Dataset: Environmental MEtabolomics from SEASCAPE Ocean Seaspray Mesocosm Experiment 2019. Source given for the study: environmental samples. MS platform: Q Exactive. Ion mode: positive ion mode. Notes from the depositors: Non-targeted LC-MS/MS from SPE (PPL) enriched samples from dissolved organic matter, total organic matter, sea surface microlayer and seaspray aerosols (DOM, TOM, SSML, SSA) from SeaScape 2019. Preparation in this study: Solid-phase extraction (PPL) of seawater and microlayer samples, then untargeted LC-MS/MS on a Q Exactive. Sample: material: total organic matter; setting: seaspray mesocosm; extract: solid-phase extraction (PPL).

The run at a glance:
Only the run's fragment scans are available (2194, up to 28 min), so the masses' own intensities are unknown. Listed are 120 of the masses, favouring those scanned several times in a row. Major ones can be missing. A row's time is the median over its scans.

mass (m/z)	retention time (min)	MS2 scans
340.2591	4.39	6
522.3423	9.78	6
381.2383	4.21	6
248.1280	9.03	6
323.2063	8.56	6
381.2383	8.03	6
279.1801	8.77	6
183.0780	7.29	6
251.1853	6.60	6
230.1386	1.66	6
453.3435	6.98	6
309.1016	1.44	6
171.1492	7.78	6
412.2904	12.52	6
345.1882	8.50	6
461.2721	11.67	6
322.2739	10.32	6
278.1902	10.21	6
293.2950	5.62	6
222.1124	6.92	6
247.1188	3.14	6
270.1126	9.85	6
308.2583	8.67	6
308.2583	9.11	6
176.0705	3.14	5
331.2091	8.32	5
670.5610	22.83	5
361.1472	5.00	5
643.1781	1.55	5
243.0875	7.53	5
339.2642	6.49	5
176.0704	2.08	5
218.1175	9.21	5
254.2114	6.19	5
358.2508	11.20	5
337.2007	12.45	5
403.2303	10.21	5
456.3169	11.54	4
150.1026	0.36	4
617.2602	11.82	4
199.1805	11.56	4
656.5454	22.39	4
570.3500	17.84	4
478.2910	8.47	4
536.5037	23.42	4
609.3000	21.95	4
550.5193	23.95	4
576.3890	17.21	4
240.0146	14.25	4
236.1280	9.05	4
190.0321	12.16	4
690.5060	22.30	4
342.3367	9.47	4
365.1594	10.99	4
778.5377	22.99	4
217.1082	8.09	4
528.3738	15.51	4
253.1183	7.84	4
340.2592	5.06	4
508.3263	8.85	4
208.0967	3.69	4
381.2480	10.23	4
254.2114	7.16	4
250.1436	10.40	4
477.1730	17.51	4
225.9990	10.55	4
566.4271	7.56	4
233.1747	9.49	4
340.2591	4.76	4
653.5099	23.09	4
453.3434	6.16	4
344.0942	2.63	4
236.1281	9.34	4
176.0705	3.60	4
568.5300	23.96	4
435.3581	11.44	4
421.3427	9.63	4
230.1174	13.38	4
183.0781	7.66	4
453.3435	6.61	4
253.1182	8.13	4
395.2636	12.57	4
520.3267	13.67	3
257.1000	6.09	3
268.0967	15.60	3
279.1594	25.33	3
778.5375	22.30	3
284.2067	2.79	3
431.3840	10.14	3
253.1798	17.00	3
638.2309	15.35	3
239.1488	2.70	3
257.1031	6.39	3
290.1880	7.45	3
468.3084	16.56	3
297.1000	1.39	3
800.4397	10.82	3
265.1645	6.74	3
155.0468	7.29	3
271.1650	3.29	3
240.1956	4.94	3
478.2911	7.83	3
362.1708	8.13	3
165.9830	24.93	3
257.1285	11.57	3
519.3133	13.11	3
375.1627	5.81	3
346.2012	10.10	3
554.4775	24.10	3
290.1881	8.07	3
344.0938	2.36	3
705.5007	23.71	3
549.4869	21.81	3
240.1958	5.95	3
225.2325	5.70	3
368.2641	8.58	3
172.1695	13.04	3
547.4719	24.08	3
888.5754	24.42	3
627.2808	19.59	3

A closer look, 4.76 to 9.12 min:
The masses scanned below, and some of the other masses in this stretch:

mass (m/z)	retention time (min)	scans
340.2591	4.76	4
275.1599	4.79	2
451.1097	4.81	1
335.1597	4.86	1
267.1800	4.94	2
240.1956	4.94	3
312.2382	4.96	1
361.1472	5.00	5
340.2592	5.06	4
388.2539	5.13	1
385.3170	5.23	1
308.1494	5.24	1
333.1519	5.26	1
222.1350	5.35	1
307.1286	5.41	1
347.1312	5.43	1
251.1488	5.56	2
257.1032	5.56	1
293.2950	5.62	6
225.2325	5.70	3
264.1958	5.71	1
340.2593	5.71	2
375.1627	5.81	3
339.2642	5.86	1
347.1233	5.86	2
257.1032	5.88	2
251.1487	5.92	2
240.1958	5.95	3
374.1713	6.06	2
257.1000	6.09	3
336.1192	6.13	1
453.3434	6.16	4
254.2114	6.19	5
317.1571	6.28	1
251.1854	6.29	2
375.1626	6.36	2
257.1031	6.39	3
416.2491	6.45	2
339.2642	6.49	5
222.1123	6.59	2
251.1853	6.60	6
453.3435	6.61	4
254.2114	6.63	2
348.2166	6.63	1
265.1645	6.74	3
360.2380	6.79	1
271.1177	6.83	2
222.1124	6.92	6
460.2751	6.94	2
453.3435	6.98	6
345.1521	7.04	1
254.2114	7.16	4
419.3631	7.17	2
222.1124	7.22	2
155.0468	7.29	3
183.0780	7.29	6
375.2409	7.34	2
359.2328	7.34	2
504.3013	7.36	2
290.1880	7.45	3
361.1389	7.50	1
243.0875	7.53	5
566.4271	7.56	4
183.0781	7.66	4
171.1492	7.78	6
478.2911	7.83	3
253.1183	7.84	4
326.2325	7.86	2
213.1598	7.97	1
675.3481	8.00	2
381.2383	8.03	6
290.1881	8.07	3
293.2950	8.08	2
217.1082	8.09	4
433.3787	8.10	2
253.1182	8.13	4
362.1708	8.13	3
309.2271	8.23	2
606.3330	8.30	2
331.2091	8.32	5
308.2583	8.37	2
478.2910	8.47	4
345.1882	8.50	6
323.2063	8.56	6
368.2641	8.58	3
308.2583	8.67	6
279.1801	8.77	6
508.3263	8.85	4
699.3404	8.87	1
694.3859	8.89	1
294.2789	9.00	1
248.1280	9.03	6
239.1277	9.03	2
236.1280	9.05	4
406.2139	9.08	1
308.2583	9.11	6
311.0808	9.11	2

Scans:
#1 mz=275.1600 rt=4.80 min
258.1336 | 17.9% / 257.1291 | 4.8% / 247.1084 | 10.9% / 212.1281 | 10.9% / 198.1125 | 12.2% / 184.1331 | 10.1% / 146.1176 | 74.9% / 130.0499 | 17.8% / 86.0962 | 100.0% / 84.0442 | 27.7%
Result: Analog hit: gamma-Glutamylleucine | CC(C)CC(N=C(O)CCC(N)C(=O)O)C(=O)O | [M+H]+ | delta +14.0157 | +CH2. Likely C12H22N2O5, observed as [M+H]+. Most simply one more CH2 (methylated form or homolog), position undetermined.
Fragment ions:
258.1336 = C12H20NO5+ (NH3 lost)
212.1281 = C11H18NO3+ (CH5NO2 lost)
198.1125 = C10H16NO3+ (C2H7NO2 lost)
184.1331 = C10H18NO2+ (C2H5NO3 lost)
146.1176 = C7H16NO2+
130.0499 = C5H8NO3+
86.0962 = C5H12N+
84.0442 = C4H6NO+

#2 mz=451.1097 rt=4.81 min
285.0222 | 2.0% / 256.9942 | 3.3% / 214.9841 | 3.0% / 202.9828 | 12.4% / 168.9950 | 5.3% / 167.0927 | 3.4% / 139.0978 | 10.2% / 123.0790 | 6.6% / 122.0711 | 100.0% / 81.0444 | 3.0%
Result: Small ions: 139.0978 C6H11N4+, 122.0711 C6H8N3+.

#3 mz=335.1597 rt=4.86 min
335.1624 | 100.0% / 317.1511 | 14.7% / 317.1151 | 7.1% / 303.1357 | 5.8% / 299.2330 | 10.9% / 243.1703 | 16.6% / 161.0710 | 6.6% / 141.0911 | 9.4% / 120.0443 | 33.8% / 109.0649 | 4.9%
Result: Small ions: 141.0911 C8H13O2+, 109.0649 C7H9O+.

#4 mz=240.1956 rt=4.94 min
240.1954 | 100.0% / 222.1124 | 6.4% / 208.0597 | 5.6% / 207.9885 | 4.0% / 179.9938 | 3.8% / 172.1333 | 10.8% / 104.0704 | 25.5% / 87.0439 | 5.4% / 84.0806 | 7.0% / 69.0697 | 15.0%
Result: Ion formula C14H26NO2+; adduct and structure open. (p = 0.98).
Fragment ions:
240.1954 = C14H26NO2+ (precursor)
172.1333 = C9H18NO2+ (C5H8 lost)
104.0704 = C4H10NO2+
87.0439 = C4H7O2+
84.0806 = C5H10N+
69.0697 = C5H9+

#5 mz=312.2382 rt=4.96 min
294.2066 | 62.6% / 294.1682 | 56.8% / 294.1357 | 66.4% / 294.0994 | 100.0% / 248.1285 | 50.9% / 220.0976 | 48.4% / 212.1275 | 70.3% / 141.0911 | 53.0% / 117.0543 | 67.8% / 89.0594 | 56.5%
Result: Small ions: 89.0594 C4H9O2+. Commonly read as 89.0594 (polyethylene glycol unit), though other structures fit.

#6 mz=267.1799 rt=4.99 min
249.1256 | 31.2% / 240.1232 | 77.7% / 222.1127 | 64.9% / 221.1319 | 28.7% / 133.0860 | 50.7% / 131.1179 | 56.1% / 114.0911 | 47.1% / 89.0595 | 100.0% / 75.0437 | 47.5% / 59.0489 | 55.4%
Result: Likely formula C12H26O6 ([M+H]+, ion C12H27O6+).

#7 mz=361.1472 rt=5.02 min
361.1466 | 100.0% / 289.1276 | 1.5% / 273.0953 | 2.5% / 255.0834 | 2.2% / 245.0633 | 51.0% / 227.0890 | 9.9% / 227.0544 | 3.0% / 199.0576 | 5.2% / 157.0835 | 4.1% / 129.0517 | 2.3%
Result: Likely formula C14H26O9 ([M+Na]+, ion C14H26NaO9+). (p = 0.88).
Fragment ions:
361.1466 = C14H26NaO9+ (precursor)
273.0953 = C10H18NaO7+ (C4H8O2 lost)
255.0834 = C10H16NaO6+
245.0633 = C8H14NaO7+
227.0890 = C9H16NaO5+
199.0576 = C7H12NaO5+
157.0835 = C6H14NaO3+
129.0517 = C4H10NaO3+

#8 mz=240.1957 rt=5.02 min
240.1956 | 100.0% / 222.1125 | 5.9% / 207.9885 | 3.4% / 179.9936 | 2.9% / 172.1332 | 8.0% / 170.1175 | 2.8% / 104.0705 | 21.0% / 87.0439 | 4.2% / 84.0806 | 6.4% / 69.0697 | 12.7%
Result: Ion formula C14H26NO2+; adduct and structure open. (p = 0.98).
Fragment ions:
240.1956 = C14H26NO2+ (precursor)
172.1332 = C9H18NO2+ (C5H8 lost)
170.1175 = C9H16NO2+ (C5H10 lost)
104.0705 = C4H10NO2+
87.0439 = C4H7O2+
84.0806 = C5H10N+
69.0697 = C5H9+

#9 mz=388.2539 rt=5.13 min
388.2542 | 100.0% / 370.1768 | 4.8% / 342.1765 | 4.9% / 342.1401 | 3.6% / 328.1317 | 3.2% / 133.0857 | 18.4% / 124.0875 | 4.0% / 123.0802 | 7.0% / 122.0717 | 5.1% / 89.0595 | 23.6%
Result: [M+NH4]+ of C16H34O9; probably Octaethylene glycol, OCCOCCOCCOCCOCCOCCOCCOCCO or a near isomer. (p = 0.80).
Fragment ions:
388.2542 = C16H38NO9+ (precursor)
133.0857 = C6H13O3+
123.0802 = C8H11O+
122.0717 = C8H10O+•
89.0595 = C4H9O2+
Chance of each structure for C16H34O9 [M+NH4]+:
Octaethylene glycol, OCCOCCOCCOCCOCCOCCOCCOCCO (47%)
other (53%)

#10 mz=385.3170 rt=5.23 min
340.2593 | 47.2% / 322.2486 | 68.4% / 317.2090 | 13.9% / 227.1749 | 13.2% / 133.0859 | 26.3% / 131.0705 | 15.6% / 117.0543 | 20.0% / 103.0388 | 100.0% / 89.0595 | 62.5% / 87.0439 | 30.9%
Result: Losses from the precursor: C2H7N to 340.2593. Small ions: 133.0859 C6H13O3+, 131.0705 C6H11O3+, 117.0543 C5H9O3+, 103.0388 C4H7O3+, 89.0595 C4H9O2+, 87.0439 C4H7O2+. Commonly read as 133.0859 (polyethylene glycol unit), 89.0595 (polyethylene glycol unit), though other structures fit.

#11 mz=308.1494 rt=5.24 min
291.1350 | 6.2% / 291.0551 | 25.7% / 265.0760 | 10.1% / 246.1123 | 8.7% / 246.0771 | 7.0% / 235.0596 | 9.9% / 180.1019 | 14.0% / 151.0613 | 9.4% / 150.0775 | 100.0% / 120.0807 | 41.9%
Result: Small ions: 151.0613 C6H7N4O+, 150.0775 C6H8N5+, 120.0807 C8H10N+. Commonly read as 120.0807 (phenylalanine immonium), though other structures fit.

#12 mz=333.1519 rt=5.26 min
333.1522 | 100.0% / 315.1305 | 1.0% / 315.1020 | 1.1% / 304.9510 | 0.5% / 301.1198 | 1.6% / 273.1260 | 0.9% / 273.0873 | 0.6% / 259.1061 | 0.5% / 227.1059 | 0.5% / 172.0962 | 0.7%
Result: Ion formula C13H26NaO8+; adduct and structure open. Another ion of the same compound would help confirm this.

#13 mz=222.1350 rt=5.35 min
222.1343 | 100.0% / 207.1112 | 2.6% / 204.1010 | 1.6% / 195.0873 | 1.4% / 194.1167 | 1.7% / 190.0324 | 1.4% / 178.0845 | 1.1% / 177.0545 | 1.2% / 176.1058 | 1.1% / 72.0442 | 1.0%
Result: Tentative composition C10H16N5O+. A better scan would help confirm this. (p = 0.69).
Fragment ions:
222.1343 = C10H16N5O+ (precursor)
207.1112 = C9H13N5O+•
204.1010 = C10H12N4O+•
194.1167 = C9H14N4O+•
178.0845 = C8H10N4O+•
176.1058 = C9H12N4+•
72.0442 = C3H6NO+

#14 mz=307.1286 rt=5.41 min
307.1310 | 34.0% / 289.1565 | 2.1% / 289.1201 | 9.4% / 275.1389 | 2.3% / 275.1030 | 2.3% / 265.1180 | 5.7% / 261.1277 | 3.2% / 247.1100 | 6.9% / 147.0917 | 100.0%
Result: Tentative composition C15H19N2O5+. (p = 0.58).
Fragment ions:
307.1310 = C15H19N2O5+ (precursor)
265.1180 = C13H17N2O4+ (C2H2O lost)
147.0917 = C9H11N2+

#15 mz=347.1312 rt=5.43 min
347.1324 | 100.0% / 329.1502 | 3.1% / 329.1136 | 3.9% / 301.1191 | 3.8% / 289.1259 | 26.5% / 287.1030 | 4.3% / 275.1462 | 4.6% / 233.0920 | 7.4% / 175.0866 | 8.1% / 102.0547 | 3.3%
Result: Tentative composition C13H24NaO9+.

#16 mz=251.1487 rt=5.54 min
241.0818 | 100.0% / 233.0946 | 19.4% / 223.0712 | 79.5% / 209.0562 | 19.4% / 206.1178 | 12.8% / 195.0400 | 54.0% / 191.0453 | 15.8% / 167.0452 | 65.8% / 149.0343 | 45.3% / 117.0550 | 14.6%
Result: Tentative composition C11H23O6+. This spectrum alone may not be enough to confirm it. Much of the strong signal is not assigned to this ion.

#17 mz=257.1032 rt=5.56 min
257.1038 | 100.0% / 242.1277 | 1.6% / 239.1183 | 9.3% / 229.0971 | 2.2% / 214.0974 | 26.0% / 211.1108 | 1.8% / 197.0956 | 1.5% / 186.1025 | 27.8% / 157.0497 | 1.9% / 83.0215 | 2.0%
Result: Tentative composition C13H13N4O2+. A better scan would help confirm this. (p = 0.73).
Fragment ions:
257.1038 = C13H13N4O2+ (precursor)
214.0974 = C12H12N3O+ (HNCO lost)
186.1025 = C11H12N3+ (C2HNO2 lost)
Chance of each structure for C13H12N4O2 [M+H]+:
Lumiflavin, Cc1cc2nc3c(O)nc(=O)nc-3n(C)c2cc1C (12%)
1,7,8-trimethylbenzo[g]pteridine-2,4-dione, Cc1cc2nc3c(=O)[nH]c(=O)n(C)c3nc2cc1C (3%)
other (85%)

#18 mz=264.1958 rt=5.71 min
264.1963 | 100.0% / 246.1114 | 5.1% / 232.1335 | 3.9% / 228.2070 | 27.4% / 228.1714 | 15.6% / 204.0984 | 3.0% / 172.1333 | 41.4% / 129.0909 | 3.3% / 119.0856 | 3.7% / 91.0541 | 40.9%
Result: Tentative composition C16H26NO2+. (p = 0.81).
Fragment ions:
264.1963 = C16H26NO2+ (precursor)
172.1333 = C9H18NO2+ (C7H8 lost)
129.0909 = C7H13O2+
119.0856 = C9H11+
91.0541 = C7H7+

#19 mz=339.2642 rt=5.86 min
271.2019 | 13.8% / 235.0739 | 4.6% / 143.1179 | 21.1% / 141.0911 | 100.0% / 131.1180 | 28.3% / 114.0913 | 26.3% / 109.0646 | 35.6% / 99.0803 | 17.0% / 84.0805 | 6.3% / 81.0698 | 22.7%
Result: Likely formula C19H34N2O3 ([M+H]+, ion C19H35N2O3+). (p = 0.85).
Fragment ions:
271.2019 = C14H27N2O3+ (C5H8 lost)
143.1179 = C7H15N2O+
141.0911 = C8H13O2+
131.1180 = C6H15N2O+
114.0913 = C6H12NO+
109.0646 = C7H9O+
99.0803 = C6H11O+
84.0805 = C5H10N+
81.0698 = C6H9+

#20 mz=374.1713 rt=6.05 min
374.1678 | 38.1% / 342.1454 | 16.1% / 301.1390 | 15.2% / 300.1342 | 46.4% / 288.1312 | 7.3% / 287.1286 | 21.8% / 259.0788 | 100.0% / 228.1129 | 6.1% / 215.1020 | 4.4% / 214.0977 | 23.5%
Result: Ion formula C19H24N3O5+; adduct and structure open. A better scan would help confirm this.

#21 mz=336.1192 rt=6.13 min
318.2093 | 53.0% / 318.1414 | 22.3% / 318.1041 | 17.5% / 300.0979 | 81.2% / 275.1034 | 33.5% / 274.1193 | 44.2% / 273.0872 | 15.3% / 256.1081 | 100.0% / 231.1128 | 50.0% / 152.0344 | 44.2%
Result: Tentative composition C15H18N3O6+. (p = 0.65).
Fragment ions:
300.0979 = C15H14N3O4+ (2 H2O lost)
275.1034 = C14H15N2O4+ (CH3NO2 lost)
274.1193 = C14H16N3O3+ (CH2O3 lost)
273.0872 = C14H13N2O4+ (CH5NO2 lost)
256.1081 = C14H14N3O2+ (CH4O4 lost)
231.1128 = C13H15N2O2+
152.0344 = C7H6NO3+
Chance of each structure for C15H17N3O6 [M+H]+:
CC1=C(O)C(=O)C2=C(COC(N)=O)C3(O)C4C(CN3C2=C1O)N4C (14%)
COC1=C(C)C(O)=C2C(=C(COC(N)=O)C3(O)C4NC4CN23)C1=O (4%)
other (82%)

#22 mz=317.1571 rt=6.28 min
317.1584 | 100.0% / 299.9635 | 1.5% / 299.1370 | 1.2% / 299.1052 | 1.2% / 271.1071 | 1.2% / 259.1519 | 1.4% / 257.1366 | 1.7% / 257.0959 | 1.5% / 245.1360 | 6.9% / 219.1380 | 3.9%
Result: Losses from the precursor: C2H4O2 to 257.1366.

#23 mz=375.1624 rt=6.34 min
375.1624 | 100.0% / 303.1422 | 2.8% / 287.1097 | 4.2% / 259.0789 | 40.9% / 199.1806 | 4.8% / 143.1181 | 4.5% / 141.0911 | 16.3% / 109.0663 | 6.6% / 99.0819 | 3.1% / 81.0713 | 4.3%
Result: Small ions: 143.1181 C7H15N2O+, 141.0911 C8H13O2+.

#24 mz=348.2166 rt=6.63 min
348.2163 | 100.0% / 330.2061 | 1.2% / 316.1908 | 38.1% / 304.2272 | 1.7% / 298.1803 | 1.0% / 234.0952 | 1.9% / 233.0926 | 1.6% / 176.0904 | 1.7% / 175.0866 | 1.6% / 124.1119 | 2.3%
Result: Likely formula C20H29NO4 ([M+H]+, ion C20H30NO4+). (p = 0.84).
Fragment ions:
348.2163 = C20H30NO4+ (precursor)
316.1908 = C19H26NO3+ (CH4O lost)
304.2272 = C19H30NO2+ (CO2 lost)
124.1119 = C8H14N+

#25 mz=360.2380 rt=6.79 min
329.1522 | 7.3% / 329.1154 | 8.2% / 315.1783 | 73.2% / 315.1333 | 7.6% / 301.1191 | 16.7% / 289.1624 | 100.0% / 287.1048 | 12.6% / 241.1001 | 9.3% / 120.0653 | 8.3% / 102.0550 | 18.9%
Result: Ion formula C18H34NO6+; adduct and structure open. A better scan would help confirm this.

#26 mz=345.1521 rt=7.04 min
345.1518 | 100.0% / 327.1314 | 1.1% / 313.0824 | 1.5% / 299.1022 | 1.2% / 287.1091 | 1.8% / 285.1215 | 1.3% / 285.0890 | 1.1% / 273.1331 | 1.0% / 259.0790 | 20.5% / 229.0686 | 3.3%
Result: Tentative composition C14H26NaO8+. (p = 0.67).
Fragment ions:
345.1518 = C14H26NaO8+ (precursor)
287.1091 = C11H20NaO7+ (C3H6O lost)
273.1331 = C13H21O6+
259.0790 = C9H16NaO7+ (C5H10O lost)
229.0686 = C8H14NaO6+

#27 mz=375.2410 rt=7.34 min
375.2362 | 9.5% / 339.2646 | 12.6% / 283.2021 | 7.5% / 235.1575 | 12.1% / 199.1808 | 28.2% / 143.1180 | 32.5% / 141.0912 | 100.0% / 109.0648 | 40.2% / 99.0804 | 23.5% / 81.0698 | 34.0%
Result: Losses from the precursor: HCl to 339.2646. Small ions: 143.1180 C7H15N2O+, 141.0912 C8H13O2+, 109.0648 C7H9O+, 99.0804 C6H11O+, 81.0698 C6H9+.

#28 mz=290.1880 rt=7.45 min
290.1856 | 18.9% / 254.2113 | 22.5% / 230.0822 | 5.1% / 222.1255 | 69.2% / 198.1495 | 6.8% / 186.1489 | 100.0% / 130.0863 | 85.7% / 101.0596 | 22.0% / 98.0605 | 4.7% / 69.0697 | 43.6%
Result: Losses from the precursor: C5H8 to 222.1255. Candidate ion formulas, none certain: C14H29NO3P+, score 0.71. If right, neutral C14H28NO3P, [M+H]+. Assuming C14H29NO3P+: assigned ions: 222.1255 C9H21NO3P+, 69.0697 C5H9+.

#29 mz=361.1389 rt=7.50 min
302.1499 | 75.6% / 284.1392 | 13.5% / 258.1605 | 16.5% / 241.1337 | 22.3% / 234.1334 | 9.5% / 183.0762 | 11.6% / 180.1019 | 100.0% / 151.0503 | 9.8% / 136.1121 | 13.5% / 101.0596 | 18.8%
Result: Likely metal adduct ion. (p = 0.54)

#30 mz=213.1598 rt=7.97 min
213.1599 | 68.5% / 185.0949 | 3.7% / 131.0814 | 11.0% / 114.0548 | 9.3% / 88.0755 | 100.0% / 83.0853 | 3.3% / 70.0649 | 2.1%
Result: [M+H]+ of C11H20N2O2; best candidate, uncertain: N-cyclohexylmorpholine-4-carboxamide, O=C(NC1CCCCC1)N1CCOCC1. (p = 0.53).
Fragment ions:
213.1599 = C11H21N2O2+ (precursor)
131.0814 = C5H11N2O2+ (C6H10 lost)
114.0548 = C5H8NO2+ (C6H13N lost)
88.0755 = C4H10NO+
Chance of each structure for C11H20N2O2 [M+H]+:
N-cyclohexylmorpholine-4-carboxamide, O=C(NC1CCCCC1)N1CCOCC1 (53%)
other (47%)

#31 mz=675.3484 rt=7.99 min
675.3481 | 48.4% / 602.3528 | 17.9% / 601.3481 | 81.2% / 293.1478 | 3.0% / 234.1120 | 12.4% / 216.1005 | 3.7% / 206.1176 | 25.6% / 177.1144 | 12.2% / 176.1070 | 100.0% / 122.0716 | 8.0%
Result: Losses from the precursor: C2H2O3 to 601.3481. Small ions: 122.0716 C6H8N3+.

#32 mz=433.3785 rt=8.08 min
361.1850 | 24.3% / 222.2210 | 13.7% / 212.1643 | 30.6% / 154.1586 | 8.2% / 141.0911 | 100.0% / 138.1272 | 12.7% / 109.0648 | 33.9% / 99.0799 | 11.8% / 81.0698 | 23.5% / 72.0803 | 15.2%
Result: Tentative composition C27H49N2O2+. (p = 0.73).
Fragment ions:
222.2210 = C15H28N+
212.1643 = C12H22NO2+
154.1586 = C10H20N+
141.0911 = C8H13O2+
138.1272 = C9H16N+
109.0648 = C7H9O+
99.0799 = C6H11O+
81.0698 = C6H9+
72.0803 = C4H10N+

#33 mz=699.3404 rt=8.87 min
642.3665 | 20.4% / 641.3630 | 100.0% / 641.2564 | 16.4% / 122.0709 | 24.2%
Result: Tentative composition C29H56NaO17+. A better scan would help confirm this.

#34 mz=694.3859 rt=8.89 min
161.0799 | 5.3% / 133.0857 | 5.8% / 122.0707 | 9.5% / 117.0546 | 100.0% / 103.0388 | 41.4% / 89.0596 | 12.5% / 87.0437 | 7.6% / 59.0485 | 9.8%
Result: [M+NH4]+ of C29H56O17; best candidate, uncertain: COC(=O)COCCOCCOCCOCCOCCOCCOCCOCCOCCOCCOCCOCCOCC(=O)O. (p = 0.61).
Fragment ions:
161.0799 = C7H13O4+
133.0857 = C6H13O3+
117.0546 = C5H9O3+
103.0388 = C4H7O3+
89.0596 = C4H9O2+
87.0437 = C4H7O2+
59.0485 = C3H7O+
Chance of each structure for C29H56O17 [M+NH4]+:
COC(=O)COCCOCCOCCOCCOCCOCCOCCOCCOCCOCCOCCOCCOCC(=O)O (61%)
other (39%)

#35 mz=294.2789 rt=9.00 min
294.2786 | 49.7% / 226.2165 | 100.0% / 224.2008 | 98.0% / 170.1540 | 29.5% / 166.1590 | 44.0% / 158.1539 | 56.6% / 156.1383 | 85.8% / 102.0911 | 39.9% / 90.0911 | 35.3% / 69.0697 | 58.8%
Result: Ion formula C19H36NO+; adduct and structure open. (p = 0.96).
Fragment ions:
294.2786 = C19H36NO+ (precursor)
226.2165 = C14H28NO+ (C5H8 lost)
224.2008 = C14H26NO+ (C5H10 lost)
170.1540 = C10H20NO+
166.1590 = C11H20N+
158.1539 = C9H20NO+
156.1383 = C9H18NO+
102.0911 = C5H12NO+
90.0911 = C4H12NO+
69.0697 = C5H9+

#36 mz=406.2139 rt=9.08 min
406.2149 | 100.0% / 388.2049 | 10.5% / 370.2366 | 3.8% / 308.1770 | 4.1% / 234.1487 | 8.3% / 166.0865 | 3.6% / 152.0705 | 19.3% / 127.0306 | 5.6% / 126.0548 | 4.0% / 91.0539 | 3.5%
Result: Losses from the precursor: HCl to 370.2366. Small ions: 166.0865 C9H12NO2+, 152.0705 C8H10NO2+, 126.0548 C6H8NO2+, 91.0539 C7H7+. Commonly read as 91.0539 (benzyl or tropylium), though other structures fit.

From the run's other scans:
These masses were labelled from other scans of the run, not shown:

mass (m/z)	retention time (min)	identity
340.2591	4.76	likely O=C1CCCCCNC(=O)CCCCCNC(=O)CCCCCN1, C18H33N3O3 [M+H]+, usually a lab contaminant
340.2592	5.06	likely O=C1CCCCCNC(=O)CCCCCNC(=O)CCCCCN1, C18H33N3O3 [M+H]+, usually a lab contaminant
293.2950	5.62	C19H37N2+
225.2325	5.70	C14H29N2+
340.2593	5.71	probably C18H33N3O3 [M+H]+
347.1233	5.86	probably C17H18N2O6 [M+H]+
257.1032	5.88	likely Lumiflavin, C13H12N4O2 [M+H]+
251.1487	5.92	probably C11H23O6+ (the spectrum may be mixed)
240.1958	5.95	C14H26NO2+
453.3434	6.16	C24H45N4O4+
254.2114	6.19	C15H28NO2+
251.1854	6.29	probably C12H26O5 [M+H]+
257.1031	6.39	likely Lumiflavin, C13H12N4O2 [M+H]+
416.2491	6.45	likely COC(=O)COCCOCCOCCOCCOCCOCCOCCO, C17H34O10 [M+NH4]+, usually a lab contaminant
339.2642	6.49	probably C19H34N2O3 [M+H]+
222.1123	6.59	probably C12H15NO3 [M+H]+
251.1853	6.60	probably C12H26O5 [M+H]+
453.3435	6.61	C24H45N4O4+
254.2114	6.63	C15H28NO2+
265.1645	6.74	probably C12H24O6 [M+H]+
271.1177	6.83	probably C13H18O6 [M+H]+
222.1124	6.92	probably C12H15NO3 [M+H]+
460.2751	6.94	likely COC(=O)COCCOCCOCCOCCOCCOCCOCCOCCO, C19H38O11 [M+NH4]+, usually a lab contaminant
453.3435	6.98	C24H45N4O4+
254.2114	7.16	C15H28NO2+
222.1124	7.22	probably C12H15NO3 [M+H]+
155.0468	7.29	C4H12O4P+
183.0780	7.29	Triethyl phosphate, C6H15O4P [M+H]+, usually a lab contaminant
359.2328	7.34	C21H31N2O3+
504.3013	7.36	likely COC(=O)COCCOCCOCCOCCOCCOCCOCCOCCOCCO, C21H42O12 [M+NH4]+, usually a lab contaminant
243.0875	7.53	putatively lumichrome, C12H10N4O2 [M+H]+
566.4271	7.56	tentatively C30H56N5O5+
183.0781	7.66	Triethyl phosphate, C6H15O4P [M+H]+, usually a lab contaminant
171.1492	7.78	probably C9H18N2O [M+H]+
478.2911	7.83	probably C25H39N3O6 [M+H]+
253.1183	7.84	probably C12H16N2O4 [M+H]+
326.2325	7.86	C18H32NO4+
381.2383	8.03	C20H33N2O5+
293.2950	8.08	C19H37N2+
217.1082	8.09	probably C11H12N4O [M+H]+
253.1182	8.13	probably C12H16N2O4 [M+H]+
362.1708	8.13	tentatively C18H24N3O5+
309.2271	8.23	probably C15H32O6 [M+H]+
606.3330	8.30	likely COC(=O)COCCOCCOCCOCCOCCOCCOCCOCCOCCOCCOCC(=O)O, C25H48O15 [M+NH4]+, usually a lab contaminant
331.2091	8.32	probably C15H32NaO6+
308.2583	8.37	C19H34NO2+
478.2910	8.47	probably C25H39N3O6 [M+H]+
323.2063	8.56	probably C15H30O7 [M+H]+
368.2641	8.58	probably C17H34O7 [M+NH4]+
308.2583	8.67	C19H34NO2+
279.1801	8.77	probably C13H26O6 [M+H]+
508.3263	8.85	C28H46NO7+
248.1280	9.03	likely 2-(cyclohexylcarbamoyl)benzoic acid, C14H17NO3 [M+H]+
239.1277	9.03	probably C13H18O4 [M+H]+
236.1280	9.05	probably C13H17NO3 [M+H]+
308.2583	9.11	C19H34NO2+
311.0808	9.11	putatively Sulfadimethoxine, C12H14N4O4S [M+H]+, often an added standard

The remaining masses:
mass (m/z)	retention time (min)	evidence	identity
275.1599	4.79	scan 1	probably C12H22N2O5 [M+H]+
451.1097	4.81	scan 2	not assigned
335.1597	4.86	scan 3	not assigned
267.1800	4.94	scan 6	probably C12H26O6 [M+H]+
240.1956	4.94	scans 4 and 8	C14H26NO2+
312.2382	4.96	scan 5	not assigned
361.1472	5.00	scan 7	probably C14H26O9 [M+Na]+
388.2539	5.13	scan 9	likely Octaethylene glycol or an isomer, C16H34O9 [M+NH4]+, usually a lab contaminant
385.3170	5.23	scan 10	not assigned
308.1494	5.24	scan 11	not assigned
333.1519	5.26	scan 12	probably C13H26NaO8+
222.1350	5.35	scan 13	tentatively C10H16N5O+
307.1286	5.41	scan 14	tentatively C15H19N2O5+
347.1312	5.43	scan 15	tentatively C13H24NaO9+
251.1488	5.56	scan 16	tentatively C11H23O6+ (the spectrum may be mixed)
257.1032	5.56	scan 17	tentatively C13H13N4O2+
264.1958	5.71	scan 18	tentatively C16H26NO2+
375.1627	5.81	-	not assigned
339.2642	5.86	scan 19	probably C19H34N2O3 [M+H]+
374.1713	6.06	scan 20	probably C19H24N3O5+
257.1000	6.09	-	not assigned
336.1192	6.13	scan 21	tentatively C15H18N3O6+
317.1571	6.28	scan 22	not assigned
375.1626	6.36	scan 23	not assigned
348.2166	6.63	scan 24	probably C20H29NO4 [M+H]+
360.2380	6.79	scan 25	probably C18H34NO6+
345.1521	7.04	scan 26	tentatively C14H26NaO8+
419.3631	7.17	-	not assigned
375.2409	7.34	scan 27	not assigned
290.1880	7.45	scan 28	not assigned
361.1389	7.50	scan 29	probably a metal adduct ion
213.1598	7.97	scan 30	tentatively N-cyclohexylmorpholine-4-carboxamide, C11H20N2O2 [M+H]+, usually a lab contaminant
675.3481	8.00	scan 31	not assigned
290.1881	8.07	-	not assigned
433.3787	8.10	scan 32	tentatively C27H49N2O2+
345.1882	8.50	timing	probably [M+Na]+ of the molecule that gives 323.2063 (C15H30O7)
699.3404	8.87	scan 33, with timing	probably [M+Na]+ of the molecule that gives 694.3859 (C29H56O17), usually a lab contaminant
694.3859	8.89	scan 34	tentatively COC(=O)COCCOCCOCCOCCOCCOCCOCCOCCOCCOCCOCCOCCOCC(=O)O, C29H56O17 [M+NH4]+, usually a lab contaminant
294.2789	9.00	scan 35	C19H36NO+
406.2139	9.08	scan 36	not assigned

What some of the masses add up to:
- At 8.56 min, 2 masses probably come from one molecule, C15H30O7: 323.2063 [M+H]+ and 345.1882 [M+Na]+.
- At 8.89 min, 2 masses probably come from one molecule, tentatively COC(=O)COCCOCCOCCOCCOCCOCCOCCOCCOCCOCCOCCOCCOCC(=O)O (C29H56O17), usually a lab contaminant: 694.3859 [M+NH4]+ and 699.3404 [M+Na]+.